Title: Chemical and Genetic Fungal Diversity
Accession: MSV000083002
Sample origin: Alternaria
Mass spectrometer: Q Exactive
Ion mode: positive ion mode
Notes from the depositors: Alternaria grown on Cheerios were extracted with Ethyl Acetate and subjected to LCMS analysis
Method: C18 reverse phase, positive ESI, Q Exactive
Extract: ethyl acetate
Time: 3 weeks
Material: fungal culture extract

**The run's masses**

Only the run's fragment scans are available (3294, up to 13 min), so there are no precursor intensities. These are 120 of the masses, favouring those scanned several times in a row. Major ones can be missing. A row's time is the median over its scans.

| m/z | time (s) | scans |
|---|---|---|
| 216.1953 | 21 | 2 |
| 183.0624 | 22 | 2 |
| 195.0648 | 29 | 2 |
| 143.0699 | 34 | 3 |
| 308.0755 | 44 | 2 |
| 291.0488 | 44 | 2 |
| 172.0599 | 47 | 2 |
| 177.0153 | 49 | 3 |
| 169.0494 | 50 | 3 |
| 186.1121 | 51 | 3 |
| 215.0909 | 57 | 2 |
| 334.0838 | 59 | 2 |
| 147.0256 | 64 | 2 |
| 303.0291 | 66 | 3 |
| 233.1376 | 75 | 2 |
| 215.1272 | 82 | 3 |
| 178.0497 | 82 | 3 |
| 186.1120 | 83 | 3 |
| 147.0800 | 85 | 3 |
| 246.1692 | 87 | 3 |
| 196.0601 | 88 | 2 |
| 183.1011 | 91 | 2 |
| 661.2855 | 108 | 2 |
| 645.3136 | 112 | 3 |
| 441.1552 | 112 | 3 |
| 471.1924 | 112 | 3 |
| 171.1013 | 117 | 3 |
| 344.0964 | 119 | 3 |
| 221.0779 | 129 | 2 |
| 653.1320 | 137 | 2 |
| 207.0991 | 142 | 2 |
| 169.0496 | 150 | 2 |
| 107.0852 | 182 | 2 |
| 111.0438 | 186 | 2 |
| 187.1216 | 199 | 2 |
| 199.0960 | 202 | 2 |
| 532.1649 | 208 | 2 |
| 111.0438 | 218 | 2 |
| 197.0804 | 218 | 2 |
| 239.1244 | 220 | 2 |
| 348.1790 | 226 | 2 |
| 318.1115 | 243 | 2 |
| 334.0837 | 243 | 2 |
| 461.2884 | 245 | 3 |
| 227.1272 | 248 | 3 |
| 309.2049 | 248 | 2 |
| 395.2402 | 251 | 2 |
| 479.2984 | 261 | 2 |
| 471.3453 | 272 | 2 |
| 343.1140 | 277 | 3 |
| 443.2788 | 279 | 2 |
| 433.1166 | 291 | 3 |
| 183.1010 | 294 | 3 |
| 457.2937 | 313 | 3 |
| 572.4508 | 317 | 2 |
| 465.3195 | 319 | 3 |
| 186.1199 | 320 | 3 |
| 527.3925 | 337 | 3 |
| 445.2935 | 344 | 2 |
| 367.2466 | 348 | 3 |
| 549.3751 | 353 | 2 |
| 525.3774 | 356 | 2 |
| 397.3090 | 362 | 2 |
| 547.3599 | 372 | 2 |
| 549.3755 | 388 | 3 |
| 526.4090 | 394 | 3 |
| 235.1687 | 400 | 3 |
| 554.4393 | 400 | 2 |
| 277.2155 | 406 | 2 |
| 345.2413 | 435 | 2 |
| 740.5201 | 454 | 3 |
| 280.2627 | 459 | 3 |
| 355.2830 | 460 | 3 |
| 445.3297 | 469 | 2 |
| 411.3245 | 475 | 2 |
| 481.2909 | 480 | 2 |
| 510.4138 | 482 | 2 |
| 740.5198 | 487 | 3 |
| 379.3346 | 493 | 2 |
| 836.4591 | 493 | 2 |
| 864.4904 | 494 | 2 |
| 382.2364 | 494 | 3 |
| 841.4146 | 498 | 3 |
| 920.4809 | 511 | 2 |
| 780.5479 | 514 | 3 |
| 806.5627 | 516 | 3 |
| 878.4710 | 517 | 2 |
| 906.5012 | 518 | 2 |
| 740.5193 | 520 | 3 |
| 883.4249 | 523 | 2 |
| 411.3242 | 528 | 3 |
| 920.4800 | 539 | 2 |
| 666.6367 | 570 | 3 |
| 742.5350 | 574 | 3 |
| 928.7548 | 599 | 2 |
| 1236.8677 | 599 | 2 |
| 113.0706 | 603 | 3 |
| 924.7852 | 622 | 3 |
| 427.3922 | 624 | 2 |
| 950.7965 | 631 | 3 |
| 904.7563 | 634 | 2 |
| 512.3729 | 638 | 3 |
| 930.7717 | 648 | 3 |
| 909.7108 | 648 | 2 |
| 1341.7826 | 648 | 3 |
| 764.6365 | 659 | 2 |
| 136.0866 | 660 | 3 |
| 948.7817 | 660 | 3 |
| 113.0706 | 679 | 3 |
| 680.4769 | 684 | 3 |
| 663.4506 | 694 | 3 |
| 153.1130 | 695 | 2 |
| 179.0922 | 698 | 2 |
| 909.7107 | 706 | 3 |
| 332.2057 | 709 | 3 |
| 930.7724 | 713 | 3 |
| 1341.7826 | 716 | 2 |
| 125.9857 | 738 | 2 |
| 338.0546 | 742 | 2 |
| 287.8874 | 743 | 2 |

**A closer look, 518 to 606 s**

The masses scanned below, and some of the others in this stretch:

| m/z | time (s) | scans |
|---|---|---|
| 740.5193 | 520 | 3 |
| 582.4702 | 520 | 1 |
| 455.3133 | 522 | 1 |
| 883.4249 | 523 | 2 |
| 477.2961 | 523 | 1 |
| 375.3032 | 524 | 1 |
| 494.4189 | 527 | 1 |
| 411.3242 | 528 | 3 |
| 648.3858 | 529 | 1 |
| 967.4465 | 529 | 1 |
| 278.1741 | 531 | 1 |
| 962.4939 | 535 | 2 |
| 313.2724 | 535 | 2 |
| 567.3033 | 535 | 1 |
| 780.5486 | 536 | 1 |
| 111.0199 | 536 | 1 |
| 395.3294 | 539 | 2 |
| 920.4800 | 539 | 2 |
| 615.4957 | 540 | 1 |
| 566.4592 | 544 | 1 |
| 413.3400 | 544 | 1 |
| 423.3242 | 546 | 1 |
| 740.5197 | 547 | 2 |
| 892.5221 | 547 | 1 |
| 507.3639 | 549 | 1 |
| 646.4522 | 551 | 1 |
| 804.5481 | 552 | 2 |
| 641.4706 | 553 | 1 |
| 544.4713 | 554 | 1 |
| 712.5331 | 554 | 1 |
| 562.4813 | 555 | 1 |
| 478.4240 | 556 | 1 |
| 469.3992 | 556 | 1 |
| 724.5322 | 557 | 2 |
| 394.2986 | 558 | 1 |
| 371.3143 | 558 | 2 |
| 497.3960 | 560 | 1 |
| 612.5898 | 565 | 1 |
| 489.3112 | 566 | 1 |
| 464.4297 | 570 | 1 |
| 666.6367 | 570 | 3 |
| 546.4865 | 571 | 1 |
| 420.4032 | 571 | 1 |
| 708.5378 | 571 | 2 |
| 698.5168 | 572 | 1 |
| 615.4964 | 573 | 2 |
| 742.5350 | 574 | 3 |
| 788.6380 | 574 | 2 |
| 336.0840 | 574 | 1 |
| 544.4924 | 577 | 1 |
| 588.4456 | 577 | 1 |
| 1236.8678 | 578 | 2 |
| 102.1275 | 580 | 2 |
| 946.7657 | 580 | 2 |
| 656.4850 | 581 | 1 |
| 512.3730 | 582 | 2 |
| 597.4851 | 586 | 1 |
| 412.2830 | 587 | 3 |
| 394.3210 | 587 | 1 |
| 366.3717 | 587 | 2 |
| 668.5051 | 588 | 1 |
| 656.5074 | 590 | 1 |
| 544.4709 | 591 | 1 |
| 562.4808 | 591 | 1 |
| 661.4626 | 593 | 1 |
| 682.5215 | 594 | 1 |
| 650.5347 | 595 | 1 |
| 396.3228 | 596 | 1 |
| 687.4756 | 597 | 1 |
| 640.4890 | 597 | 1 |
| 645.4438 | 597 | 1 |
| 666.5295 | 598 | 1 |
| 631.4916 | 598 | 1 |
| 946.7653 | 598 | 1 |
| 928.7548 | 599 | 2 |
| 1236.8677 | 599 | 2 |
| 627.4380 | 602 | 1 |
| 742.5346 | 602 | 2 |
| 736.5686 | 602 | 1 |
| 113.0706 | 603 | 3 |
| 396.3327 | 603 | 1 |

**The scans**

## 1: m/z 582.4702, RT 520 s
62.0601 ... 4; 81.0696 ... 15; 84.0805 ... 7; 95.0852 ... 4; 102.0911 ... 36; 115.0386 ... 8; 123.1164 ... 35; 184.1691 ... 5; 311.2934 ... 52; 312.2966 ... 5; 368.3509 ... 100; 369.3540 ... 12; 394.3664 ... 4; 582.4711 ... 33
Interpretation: Composition C34H64NO6+; not identified further.
Assigned peaks: 582.4711 = precursor; 394.3664 = C25H48NO2+; 368.3509 = C23H46NO2+; 311.2934 = C20H39O2+; 184.1691 = C11H22NO+; 123.1164 = C9H15+; 115.0386 = C5H7O3+; 102.0911 = C5H12NO+; 84.0805 = C5H10N+; 81.0696 = C6H9+; 62.0601 = C2H8NO+

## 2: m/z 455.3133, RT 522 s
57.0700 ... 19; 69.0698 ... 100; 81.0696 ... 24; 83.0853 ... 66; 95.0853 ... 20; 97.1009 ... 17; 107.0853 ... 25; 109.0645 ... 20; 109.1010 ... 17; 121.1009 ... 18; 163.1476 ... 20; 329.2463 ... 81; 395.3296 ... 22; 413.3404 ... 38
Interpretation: Tentative composition C29H43O4+. A better scan would help confirm this.
Assigned peaks: 329.2463 = C22H33O2+; 163.1476 = C12H19+; 109.1010 = C8H13+; 109.0645 = C7H9O+; 107.0853 = C8H11+; 97.1009 = C7H13+; 95.0853 = C7H11+; 83.0853 = C6H11+; 81.0696 = C6H9+; 69.0698 = C5H9+; 57.0700 = C4H9+

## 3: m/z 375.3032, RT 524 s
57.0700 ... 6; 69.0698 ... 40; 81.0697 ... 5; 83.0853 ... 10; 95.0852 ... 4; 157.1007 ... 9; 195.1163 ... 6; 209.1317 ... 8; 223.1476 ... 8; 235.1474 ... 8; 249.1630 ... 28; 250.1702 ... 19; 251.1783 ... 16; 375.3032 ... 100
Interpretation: Composition C28H39+; not identified further.
Assigned peaks: 375.3032 = precursor; 251.1783 = C19H23+; 250.1702 = C19H22+•; 249.1630 = C19H21+; 235.1474 = C18H19+; 223.1476 = C17H19+; 209.1317 = C16H17+; 195.1163 = C15H15+; 157.1007 = C12H13+; 95.0852 = C7H11+; 83.0853 = C6H11+; 81.0697 = C6H9+; 69.0698 = C5H9+; 57.0700 = C4H9+

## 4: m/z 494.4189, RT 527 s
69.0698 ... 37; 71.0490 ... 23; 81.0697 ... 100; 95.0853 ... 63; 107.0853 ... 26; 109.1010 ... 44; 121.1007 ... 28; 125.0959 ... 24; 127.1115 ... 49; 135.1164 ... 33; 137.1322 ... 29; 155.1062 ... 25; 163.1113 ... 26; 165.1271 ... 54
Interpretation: Tentative composition C30H56NO4+.
Assigned peaks: 165.1271 = C11H17O+; 163.1113 = C11H15O+; 155.1062 = C9H15O2+; 137.1322 = C10H17+; 135.1164 = C10H15+; 127.1115 = C8H15O+; 125.0959 = C8H13O+; 109.1010 = C8H13+; 107.0853 = C8H11+; 95.0853 = C7H11+; 81.0697 = C6H9+; 71.0490 = C4H7O+; 69.0698 = C5H9+

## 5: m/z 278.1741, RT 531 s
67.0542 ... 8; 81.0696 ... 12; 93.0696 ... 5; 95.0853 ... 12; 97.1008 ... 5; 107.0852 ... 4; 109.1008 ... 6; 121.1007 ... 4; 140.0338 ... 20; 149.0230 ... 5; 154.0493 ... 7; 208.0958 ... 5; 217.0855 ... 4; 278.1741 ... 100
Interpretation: C16H24NO3+; most likely C16H23NO3 as [M+H]+. No structure assigned.
Structure candidates for C16H23NO3 [M+H]+, most likely first: Cordypyridone B, C=CC1(C)CC(C)CC(C)C1c1c(O)ccn(O)c1=O 0.18; CC1CC(C)C2c3c(ccn(O)c3=O)OC(C)C2(C)C1 0.08; Asperpyridone A, COn1ccc2c(c1=O)C1C(C)CC(C)CC1C(C)O2 0.04; Hypocrellutin A, CC1CC(C)C2c3c(ccn(O)c3=O)OC(C)(C1)C2C 0.04; Methyl pyridoxatin, C=CC1CC(C)CC(C)C1c1c(O)ccn(OC)c1=O 0.03; something else 0.63
Assigned peaks: 278.1741 = precursor; 208.0958 = C11H14NO3+ (C5H10 lost); 154.0493 = C7H8NO3+; 149.0230 = C8H5O3+; 140.0338 = C6H6NO3+; 109.1008 = C8H13+; 107.0852 = C8H11+; 97.1008 = C7H13+; 95.0853 = C7H11+; 93.0696 = C7H9+; 81.0696 = C6H9+; 67.0542 = C5H7+

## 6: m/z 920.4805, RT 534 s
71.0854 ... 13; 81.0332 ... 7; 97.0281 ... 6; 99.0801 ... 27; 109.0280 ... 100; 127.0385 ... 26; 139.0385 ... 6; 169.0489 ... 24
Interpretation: C44H74NO19+; most likely C44H70O19 as [M+NH4]+. No structure assigned.
Assigned peaks: 169.0489 = C8H9O4+; 139.0385 = C7H7O3+; 127.0385 = C6H7O3+; 109.0280 = C6H5O2+; 99.0801 = C6H11O+; 97.0281 = C5H5O2+; 81.0332 = C5H5O+; 71.0854 = C5H11+

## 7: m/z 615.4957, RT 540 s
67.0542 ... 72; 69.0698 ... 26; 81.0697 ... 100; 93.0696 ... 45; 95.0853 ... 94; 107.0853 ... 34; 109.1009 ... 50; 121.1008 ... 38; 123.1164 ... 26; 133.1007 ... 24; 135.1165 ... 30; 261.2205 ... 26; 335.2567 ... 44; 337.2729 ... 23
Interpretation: Composition C39H67O5+; not identified further. Class: Glycerolipids.
Assigned peaks: 337.2729 = C21H37O3+; 335.2567 = C21H35O3+; 261.2205 = C18H29O+; 135.1165 = C10H15+; 133.1007 = C10H13+; 123.1164 = C9H15+; 109.1009 = C8H13+; 107.0853 = C8H11+; 95.0853 = C7H11+; 93.0696 = C7H9+; 81.0697 = C6H9+; 69.0698 = C5H9+; 67.0542 = C5H7+

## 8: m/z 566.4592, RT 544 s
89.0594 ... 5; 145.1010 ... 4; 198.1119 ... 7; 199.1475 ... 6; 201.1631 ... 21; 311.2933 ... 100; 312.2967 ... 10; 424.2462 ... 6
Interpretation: Tentatively CCCCCCCCCCCCCCCCCC(=O)OCCOCCOCCOCCOCCOCCO or a related isomer (C30H60O8, [M+NH4]+). Class: Fatty Acyls.
Assigned peaks: 311.2933 = C20H39O2+; 201.1631 = C15H21+; 199.1475 = C15H19+; 198.1119 = C10H16NO3+

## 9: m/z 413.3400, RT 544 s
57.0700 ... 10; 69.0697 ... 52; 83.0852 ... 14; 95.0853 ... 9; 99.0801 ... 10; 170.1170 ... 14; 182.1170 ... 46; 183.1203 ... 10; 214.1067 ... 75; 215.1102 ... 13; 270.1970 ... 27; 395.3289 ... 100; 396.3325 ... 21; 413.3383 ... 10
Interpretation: C28H45O2+; most likely C28H44O2 as [M+H]+. No structure assigned.
Structure candidates for C28H44O2 [M+H]+, most likely first: 1alpha-hydroxyvitamin D2, C=C1C(=CC=C2CCCC3(C)C2CCC3C(C)C=CC(C)C(C)C)CC(O)CC1O 0.21; CC(C)C(C)C=CC(C)C1CCC2C3CC(O)C4=CC(=O)CCC4(C)C3CCC12C 0.06; 5,6-Epoxyergosterol, CC(C)C(C)C=CC(C)C1CCC2C3=CC4OC45CC(O)CCC5(C)C3CCC21C 0.03; CC(C)C(C)C=CC(C)C1CCC2C3=CC(=O)C4(O)CCCCC4(C)C3CCC21C (in silico) 0.03; something else 0.67
Assigned peaks: 413.3383 = precursor; 395.3289 = C28H43O+ (H2O lost); 270.1970 = C19H26O+•; 99.0801 = C6H11O+; 95.0853 = C7H11+; 83.0852 = C6H11+; 69.0697 = C5H9+; 57.0700 = C4H9+

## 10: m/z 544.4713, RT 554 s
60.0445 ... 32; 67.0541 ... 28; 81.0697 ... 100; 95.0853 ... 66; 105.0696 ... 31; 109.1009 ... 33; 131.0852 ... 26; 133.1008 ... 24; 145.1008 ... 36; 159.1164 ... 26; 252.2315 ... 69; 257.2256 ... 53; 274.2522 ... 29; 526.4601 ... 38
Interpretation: Composition C35H62NO3+; not identified further.
Assigned peaks: 526.4601 = C35H60NO2+ (H2O lost); 274.2522 = C19H32N+; 257.2256 = C19H29+; 252.2315 = C16H30NO+; 159.1164 = C12H15+; 145.1008 = C11H13+; 133.1008 = C10H13+; 131.0852 = C10H11+; 109.1009 = C8H13+; 105.0696 = C8H9+; 95.0853 = C7H11+; 81.0697 = C6H9+; 67.0541 = C5H7+; 60.0445 = C2H6NO+

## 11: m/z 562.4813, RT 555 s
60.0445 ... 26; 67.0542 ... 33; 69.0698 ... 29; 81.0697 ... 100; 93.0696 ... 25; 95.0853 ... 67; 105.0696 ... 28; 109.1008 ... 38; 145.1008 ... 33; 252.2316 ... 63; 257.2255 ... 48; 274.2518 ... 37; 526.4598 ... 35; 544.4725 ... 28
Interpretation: Tentatively the lipid Cer 35:4;O3 (C35H63NO4, [M+H]+).
Assigned peaks: 544.4725 = C35H62NO3+ (H2O lost); 526.4598 = C35H60NO2+ (2 H2O lost); 274.2518 = C19H32N+; 257.2255 = C19H29+; 252.2316 = C16H30NO+; 145.1008 = C11H13+; 109.1008 = C8H13+; 105.0696 = C8H9+; 95.0853 = C7H11+; 93.0696 = C7H9+; 81.0697 = C6H9+; 69.0698 = C5H9+; 67.0542 = C5H7+; 60.0445 = C2H6NO+

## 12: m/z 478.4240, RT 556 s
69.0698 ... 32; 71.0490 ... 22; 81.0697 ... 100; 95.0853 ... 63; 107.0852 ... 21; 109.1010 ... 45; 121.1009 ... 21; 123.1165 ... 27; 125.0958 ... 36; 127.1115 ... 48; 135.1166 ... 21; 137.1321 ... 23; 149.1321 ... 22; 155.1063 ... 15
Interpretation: Composition C30H56NO3+; not identified further. Class: Prenol lipids.
Assigned peaks: 155.1063 = C9H15O2+; 149.1321 = C11H17+; 137.1321 = C10H17+; 135.1166 = C10H15+; 127.1115 = C8H15O+; 125.0958 = C8H13O+; 123.1165 = C9H15+; 109.1010 = C8H13+; 107.0852 = C8H11+; 95.0853 = C7H11+; 81.0697 = C6H9+; 71.0490 = C4H7O+; 69.0698 = C5H9+

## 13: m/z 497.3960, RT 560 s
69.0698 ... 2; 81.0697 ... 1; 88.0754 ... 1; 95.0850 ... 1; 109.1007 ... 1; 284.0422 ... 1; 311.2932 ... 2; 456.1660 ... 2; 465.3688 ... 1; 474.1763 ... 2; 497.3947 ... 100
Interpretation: Tentative composition C31H54NaO3+. This ion alone may not settle the call.
Assigned peaks: 497.3947 = precursor; 465.3688 = C30H50NaO2+ (CH4O lost); 311.2932 = C20H39O2+; 109.1007 = C8H13+; 95.0850 = C7H11+; 81.0697 = C6H9+; 69.0698 = C5H9+

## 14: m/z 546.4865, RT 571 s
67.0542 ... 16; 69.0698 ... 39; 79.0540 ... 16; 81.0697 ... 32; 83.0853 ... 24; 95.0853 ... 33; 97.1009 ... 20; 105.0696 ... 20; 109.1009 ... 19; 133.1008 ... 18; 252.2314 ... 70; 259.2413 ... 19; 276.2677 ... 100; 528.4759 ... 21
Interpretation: Composition C35H64NO3+; not identified further.
Assigned peaks: 528.4759 = C35H62NO2+ (H2O lost); 276.2677 = C19H34N+; 259.2413 = C19H31+; 252.2314 = C16H30NO+; 133.1008 = C10H13+; 109.1009 = C8H13+; 105.0696 = C8H9+; 97.1009 = C7H13+; 95.0853 = C7H11+; 83.0853 = C6H11+; 81.0697 = C6H9+; 79.0540 = C6H7+; 69.0698 = C5H9+; 67.0542 = C5H7+

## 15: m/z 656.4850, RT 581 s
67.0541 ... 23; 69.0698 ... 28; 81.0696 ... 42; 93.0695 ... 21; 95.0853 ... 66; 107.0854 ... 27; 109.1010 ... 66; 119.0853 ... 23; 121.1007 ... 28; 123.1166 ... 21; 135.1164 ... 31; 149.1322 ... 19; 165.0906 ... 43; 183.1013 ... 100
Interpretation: Formula only (level 4): C40H65NO6, [M+H]+.
Assigned peaks: 183.1013 = C10H15O3+; 165.0906 = C10H13O2+; 149.1322 = C11H17+; 135.1164 = C10H15+; 123.1166 = C9H15+; 119.0853 = C9H11+; 109.1010 = C8H13+; 107.0854 = C8H11+; 95.0853 = C7H11+; 93.0695 = C7H9+; 81.0696 = C6H9+; 69.0698 = C5H9+; 67.0541 = C5H7+

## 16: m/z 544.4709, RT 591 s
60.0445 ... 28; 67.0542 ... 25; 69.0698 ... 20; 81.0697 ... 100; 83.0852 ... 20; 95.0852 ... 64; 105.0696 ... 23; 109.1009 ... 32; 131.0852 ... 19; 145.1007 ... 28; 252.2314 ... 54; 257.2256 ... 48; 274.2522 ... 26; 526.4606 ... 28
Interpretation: Composition C35H62NO3+; not identified further.
Assigned peaks: 526.4606 = C35H60NO2+ (H2O lost); 274.2522 = C19H32N+; 257.2256 = C19H29+; 252.2314 = C16H30NO+; 145.1007 = C11H13+; 131.0852 = C10H11+; 109.1009 = C8H13+; 105.0696 = C8H9+; 95.0852 = C7H11+; 83.0852 = C6H11+; 81.0697 = C6H9+; 69.0698 = C5H9+; 67.0542 = C5H7+; 60.0445 = C2H6NO+

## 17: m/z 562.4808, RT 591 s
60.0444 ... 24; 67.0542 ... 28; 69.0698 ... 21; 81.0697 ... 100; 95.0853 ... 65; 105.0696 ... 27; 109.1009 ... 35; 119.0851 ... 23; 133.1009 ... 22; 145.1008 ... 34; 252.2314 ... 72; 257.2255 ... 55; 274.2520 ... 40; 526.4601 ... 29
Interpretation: Tentatively the lipid Cer 35:4;O3 (C35H63NO4, [M+H]+).
Assigned peaks: 526.4601 = C35H60NO2+ (2 H2O lost); 274.2520 = C19H32N+; 257.2255 = C19H29+; 252.2314 = C16H30NO+; 145.1008 = C11H13+; 133.1009 = C10H13+; 119.0851 = C9H11+; 109.1009 = C8H13+; 105.0696 = C8H9+; 95.0853 = C7H11+; 81.0697 = C6H9+; 69.0698 = C5H9+; 67.0542 = C5H7+; 60.0444 = C2H6NO+

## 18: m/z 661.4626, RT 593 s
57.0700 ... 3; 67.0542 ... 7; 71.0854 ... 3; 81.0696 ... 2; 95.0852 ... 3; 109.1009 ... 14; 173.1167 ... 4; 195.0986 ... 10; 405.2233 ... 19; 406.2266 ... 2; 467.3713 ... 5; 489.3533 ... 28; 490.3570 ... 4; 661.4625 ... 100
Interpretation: Tentative composition C37H66NaO8+.
Assigned peaks: 661.4625 = precursor; 489.3533 = C28H50NaO5+; 467.3713 = C28H51O5+; 405.2233 = C21H34NaO6+; 195.0986 = C9H16NaO3+; 173.1167 = C9H17O3+; 109.1009 = C8H13+; 95.0852 = C7H11+; 81.0696 = C6H9+; 71.0854 = C5H11+; 67.0542 = C5H7+; 57.0700 = C4H9+

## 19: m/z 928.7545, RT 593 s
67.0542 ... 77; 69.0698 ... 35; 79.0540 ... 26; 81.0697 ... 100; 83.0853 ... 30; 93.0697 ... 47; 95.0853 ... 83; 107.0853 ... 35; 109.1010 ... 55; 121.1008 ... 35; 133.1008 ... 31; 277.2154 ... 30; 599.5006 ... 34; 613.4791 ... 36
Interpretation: Tentative composition C57H102NO8+.
Assigned peaks: 613.4791 = C39H65O5+; 599.5006 = C39H67O4+; 277.2154 = C18H29O2+; 133.1008 = C10H13+; 109.1010 = C8H13+; 107.0853 = C8H11+; 95.0853 = C7H11+; 93.0697 = C7H9+; 83.0853 = C6H11+; 81.0697 = C6H9+; 79.0540 = C6H7+; 69.0698 = C5H9+; 67.0542 = C5H7+

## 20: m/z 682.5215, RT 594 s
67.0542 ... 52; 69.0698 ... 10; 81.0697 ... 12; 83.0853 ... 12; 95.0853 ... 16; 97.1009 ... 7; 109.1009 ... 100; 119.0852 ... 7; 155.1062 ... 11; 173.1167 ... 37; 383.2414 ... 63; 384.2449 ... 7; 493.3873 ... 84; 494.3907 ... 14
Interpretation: Tentative composition C39H72NO8+.
Assigned peaks: 493.3873 = C30H53O5+; 383.2414 = C21H35O6+; 173.1167 = C9H17O3+; 155.1062 = C9H15O2+; 119.0852 = C9H11+; 109.1009 = C8H13+; 97.1009 = C7H13+; 95.0853 = C7H11+; 83.0853 = C6H11+; 81.0697 = C6H9+; 69.0698 = C5H9+; 67.0542 = C5H7+

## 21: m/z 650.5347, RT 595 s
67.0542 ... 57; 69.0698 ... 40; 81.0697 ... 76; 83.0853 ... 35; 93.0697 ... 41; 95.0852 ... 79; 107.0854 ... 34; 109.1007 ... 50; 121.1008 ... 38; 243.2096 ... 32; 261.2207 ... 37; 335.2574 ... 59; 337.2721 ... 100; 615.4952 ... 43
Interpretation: Tentative composition C39H72NO6+.
Assigned peaks: 615.4952 = C39H67O5+ (H2O + NH3 lost); 337.2721 = C21H37O3+; 335.2574 = C21H35O3+; 261.2207 = C18H29O+; 243.2096 = C18H27+; 109.1007 = C8H13+; 107.0854 = C8H11+; 95.0852 = C7H11+; 93.0697 = C7H9+; 83.0853 = C6H11+; 81.0697 = C6H9+; 69.0698 = C5H9+; 67.0542 = C5H7+

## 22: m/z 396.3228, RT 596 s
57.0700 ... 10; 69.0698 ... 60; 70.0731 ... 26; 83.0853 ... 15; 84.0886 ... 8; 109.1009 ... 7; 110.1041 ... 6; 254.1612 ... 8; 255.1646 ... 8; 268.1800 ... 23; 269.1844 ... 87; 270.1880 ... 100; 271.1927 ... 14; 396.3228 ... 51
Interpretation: Fragments with one fitting formula: 109.1009 C8H13+, 83.0853 C6H11+, 69.0698 C5H9+, 57.0700 C4H9+.

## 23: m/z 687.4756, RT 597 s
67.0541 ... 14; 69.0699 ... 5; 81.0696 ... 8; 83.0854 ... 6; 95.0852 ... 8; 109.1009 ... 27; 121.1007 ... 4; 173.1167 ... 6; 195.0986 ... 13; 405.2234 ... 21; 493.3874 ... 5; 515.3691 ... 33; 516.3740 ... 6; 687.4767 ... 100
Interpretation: Tentative composition C39H68NaO8+.
Assigned peaks: 687.4767 = precursor; 515.3691 = C30H52NaO5+; 493.3874 = C30H53O5+; 405.2234 = C21H34NaO6+; 195.0986 = C9H16NaO3+; 173.1167 = C9H17O3+; 109.1009 = C8H13+; 95.0852 = C7H11+; 83.0854 = C6H11+; 81.0696 = C6H9+; 69.0699 = C5H9+; 67.0541 = C5H7+

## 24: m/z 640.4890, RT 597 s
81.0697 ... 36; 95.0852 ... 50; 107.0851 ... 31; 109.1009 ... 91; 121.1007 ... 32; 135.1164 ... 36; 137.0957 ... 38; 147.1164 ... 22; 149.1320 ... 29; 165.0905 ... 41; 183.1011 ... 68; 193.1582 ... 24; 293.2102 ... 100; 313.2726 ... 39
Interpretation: Tentative composition C38H67NNaO5+. This ion alone may not settle the call.
Assigned peaks: 313.2726 = C19H37O3+; 293.2102 = C18H29O3+; 193.1582 = C13H21O+; 183.1011 = C10H15O3+; 165.0905 = C10H13O2+; 149.1320 = C11H17+; 147.1164 = C11H15+; 137.0957 = C9H13O+; 135.1164 = C10H15+; 109.1009 = C8H13+; 107.0851 = C8H11+; 95.0852 = C7H11+; 81.0697 = C6H9+

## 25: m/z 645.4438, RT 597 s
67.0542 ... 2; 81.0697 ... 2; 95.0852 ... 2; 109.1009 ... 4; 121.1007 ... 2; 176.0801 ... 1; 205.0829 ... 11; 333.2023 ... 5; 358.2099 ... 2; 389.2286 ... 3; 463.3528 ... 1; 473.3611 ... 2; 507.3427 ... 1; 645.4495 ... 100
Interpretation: Formula candidates: C33H67NaO8P+, score 0.11. Fragments with one fitting formula: 109.1009 C8H13+, 95.0852 C7H11+, 81.0697 C6H9+, 67.0542 C5H7+.

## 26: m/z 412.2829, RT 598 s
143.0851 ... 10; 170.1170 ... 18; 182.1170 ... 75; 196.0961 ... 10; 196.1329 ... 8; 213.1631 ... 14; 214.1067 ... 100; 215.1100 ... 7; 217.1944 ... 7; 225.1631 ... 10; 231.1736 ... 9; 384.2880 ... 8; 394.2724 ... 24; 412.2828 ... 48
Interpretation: Composition C26H38NO3+; not identified further. Class: Prenol lipids.
Assigned peaks: 412.2828 = precursor; 394.2724 = C26H36NO2+ (H2O lost); 384.2880 = C25H38NO2+ (CO lost); 231.1736 = C16H23O+; 225.1631 = C17H21+; 217.1944 = C16H25+; 213.1631 = C16H21+; 196.1329 = C11H18NO2+; 196.0961 = C10H14NO3+; 182.1170 = C10H16NO2+; 170.1170 = C9H16NO2+; 143.0851 = C11H11+

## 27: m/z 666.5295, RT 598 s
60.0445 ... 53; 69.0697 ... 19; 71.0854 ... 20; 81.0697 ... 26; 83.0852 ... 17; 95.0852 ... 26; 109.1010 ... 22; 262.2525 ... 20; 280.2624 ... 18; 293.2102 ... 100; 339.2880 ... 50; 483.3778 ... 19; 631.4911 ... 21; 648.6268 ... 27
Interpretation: Tentative composition C39H72NO7+. A better scan would help confirm this.
Assigned peaks: 631.4911 = C39H67O6+ (H2O + NH3 lost); 339.2880 = C21H39O3+; 293.2102 = C18H29O3+; 280.2624 = C18H34NO+; 262.2525 = C18H32N+; 109.1010 = C8H13+; 95.0852 = C7H11+; 83.0852 = C6H11+; 81.0697 = C6H9+; 71.0854 = C5H11+; 69.0697 = C5H9+

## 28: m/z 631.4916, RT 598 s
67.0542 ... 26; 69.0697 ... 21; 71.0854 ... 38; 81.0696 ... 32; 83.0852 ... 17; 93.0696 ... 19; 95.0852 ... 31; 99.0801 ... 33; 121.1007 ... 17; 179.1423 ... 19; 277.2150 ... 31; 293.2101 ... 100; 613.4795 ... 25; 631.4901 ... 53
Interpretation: Tentative composition C39H67O6+.
Assigned peaks: 631.4901 = precursor; 613.4795 = C39H65O5+ (H2O lost); 293.2101 = C18H29O3+; 277.2150 = C18H29O2+; 179.1423 = C12H19O+; 99.0801 = C6H11O+; 95.0852 = C7H11+; 93.0696 = C7H9+; 83.0852 = C6H11+; 81.0696 = C6H9+; 71.0854 = C5H11+; 69.0697 = C5H9+; 67.0542 = C5H7+

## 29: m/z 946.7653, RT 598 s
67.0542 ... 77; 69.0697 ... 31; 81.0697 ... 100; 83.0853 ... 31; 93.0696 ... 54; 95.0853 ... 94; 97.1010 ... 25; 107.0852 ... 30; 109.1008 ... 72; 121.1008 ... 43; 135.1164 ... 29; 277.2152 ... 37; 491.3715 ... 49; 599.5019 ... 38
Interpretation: Tentative composition C57H104NO9+.
Assigned peaks: 599.5019 = C39H67O4+; 491.3715 = C30H51O5+; 277.2152 = C18H29O2+; 135.1164 = C10H15+; 109.1008 = C8H13+; 107.0852 = C8H11+; 97.1010 = C7H13+; 95.0853 = C7H11+; 93.0696 = C7H9+; 83.0853 = C6H11+; 81.0697 = C6H9+; 69.0697 = C5H9+; 67.0542 = C5H7+

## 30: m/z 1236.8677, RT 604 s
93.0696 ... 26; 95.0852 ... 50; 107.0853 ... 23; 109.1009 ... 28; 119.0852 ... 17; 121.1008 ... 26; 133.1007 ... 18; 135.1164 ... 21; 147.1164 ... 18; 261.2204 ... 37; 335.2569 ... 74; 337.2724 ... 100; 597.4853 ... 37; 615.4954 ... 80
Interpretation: Fragments with one fitting formula: 147.1164 C11H15+, 135.1164 C10H15+, 133.1007 C10H13+, 119.0852 C9H11+, 109.1009 C8H13+, 107.0853 C8H11+, 95.0852 C7H11+, 93.0696 C7H9+.

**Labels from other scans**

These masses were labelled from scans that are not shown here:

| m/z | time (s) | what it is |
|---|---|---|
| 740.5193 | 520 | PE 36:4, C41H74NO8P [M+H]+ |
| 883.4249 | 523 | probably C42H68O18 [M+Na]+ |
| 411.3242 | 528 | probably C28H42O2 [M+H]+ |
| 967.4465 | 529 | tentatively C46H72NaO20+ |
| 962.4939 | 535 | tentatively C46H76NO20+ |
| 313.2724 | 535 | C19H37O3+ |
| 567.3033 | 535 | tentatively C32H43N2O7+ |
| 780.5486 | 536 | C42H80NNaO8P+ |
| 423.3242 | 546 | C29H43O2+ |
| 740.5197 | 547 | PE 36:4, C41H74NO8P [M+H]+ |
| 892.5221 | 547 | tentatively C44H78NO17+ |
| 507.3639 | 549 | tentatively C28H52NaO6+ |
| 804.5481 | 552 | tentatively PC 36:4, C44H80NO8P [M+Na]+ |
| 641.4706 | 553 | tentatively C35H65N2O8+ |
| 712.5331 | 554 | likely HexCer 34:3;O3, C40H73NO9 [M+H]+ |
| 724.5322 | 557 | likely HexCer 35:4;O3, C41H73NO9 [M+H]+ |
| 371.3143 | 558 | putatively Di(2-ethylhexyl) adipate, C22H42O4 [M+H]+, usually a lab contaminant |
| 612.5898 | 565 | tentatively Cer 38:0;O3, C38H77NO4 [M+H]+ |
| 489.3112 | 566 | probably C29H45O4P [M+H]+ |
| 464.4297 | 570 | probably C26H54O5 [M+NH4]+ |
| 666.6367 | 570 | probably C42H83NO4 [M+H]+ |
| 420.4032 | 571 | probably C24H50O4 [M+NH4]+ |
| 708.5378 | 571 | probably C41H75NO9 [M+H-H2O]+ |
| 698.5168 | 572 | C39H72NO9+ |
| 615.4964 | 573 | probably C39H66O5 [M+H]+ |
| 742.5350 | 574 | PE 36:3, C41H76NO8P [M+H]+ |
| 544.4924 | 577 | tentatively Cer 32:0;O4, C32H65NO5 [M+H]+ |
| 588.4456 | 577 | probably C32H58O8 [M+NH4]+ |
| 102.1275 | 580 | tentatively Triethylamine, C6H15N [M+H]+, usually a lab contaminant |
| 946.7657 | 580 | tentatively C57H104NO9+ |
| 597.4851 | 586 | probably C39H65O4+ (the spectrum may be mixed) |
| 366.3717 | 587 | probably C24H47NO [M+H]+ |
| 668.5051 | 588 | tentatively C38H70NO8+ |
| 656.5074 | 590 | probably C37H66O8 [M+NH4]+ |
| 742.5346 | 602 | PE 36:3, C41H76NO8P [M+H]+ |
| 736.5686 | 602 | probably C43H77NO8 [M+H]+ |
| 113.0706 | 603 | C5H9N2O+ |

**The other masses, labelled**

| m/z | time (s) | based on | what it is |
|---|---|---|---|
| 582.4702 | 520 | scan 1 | C34H64NO6+ |
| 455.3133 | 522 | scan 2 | tentatively C29H43O4+ |
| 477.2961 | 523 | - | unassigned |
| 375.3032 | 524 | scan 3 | C28H39+ |
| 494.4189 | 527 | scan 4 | tentatively C30H56NO4+ |
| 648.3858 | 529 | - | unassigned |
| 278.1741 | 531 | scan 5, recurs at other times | probably C16H23NO3 [M+H]+ (perhaps background, or a peak's tail) |
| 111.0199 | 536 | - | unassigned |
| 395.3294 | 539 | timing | probably [M+H-H2O]+ of the molecule that gives 413.3400 (C28H44O2) |
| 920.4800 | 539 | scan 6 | probably C44H70O19 [M+NH4]+ |
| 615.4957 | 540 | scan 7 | C39H67O5+ |
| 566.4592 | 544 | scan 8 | tentatively CCCCCCCCCCCCCCCCCC(=O)OCCOCCOCCOCCOCCOCCO or an isomer, C30H60O8 [M+NH4]+, usually a lab contaminant |
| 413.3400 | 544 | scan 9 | probably C28H44O2 [M+H]+ |
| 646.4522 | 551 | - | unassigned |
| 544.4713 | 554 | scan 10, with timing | probably [M+H-H2O]+ of the molecule that gives 562.4813 (tentatively Cer 35:4;O3) |
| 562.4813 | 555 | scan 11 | tentatively Cer 35:4;O3, C35H63NO4 [M+H]+ |
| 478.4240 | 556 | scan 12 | C30H56NO3+ |
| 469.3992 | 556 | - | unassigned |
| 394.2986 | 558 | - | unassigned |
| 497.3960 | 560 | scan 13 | tentatively C31H54NaO3+ |
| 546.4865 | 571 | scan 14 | C35H64NO3+ |
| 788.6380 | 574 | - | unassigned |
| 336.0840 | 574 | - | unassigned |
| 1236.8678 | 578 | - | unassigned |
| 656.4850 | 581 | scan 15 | probably C40H65NO6 [M+H]+ |
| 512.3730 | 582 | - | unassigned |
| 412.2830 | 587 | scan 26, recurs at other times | C26H38NO3+ (perhaps background, or a peak's tail) |
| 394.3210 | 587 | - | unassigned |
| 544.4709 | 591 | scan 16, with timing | probably [M+H-H2O]+ of the molecule that gives 562.4808 (tentatively Cer 35:4;O3) |
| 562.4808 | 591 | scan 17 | tentatively Cer 35:4;O3, C35H63NO4 [M+H]+ |
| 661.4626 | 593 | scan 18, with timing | probably [M+Na]+ of the molecule that gives 656.5074 (C37H66O8) |
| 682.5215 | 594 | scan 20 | tentatively C39H72NO8+ |
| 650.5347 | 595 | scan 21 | tentatively C39H72NO6+ |
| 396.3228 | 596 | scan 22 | unassigned |
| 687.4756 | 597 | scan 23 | tentatively C39H68NaO8+ |
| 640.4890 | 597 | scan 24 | tentatively C38H67NNaO5+ |
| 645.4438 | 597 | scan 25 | unassigned |
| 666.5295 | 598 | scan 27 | tentatively C39H72NO7+ |
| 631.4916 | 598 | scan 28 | tentatively C39H67O6+ |
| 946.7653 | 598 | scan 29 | tentatively C57H104NO9+ |
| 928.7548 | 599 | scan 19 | tentatively C57H102NO8+ |
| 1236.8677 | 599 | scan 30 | unassigned |
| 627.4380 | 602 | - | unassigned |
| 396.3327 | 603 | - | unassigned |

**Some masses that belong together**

- At 544 s, 2 masses probably come from one molecule, C28H44O2: 413.3400 [M+H]+ and 395.3294 [M+H-H2O]+.
- At 555 s, 2 masses probably come from one molecule, tentatively Cer 35:4;O3 (C35H63NO4): 562.4813 [M+H]+ and 544.4713 [M+H-H2O]+.
- At 590 s, 2 masses probably come from one molecule, C37H66O8: 656.5074 [M+NH4]+ and 661.4626 [M+Na]+.
- At 591 s, 2 masses probably come from one molecule, tentatively Cer 35:4;O3 (C35H63NO4): 562.4808 [M+H]+ and 544.4709 [M+H-H2O]+.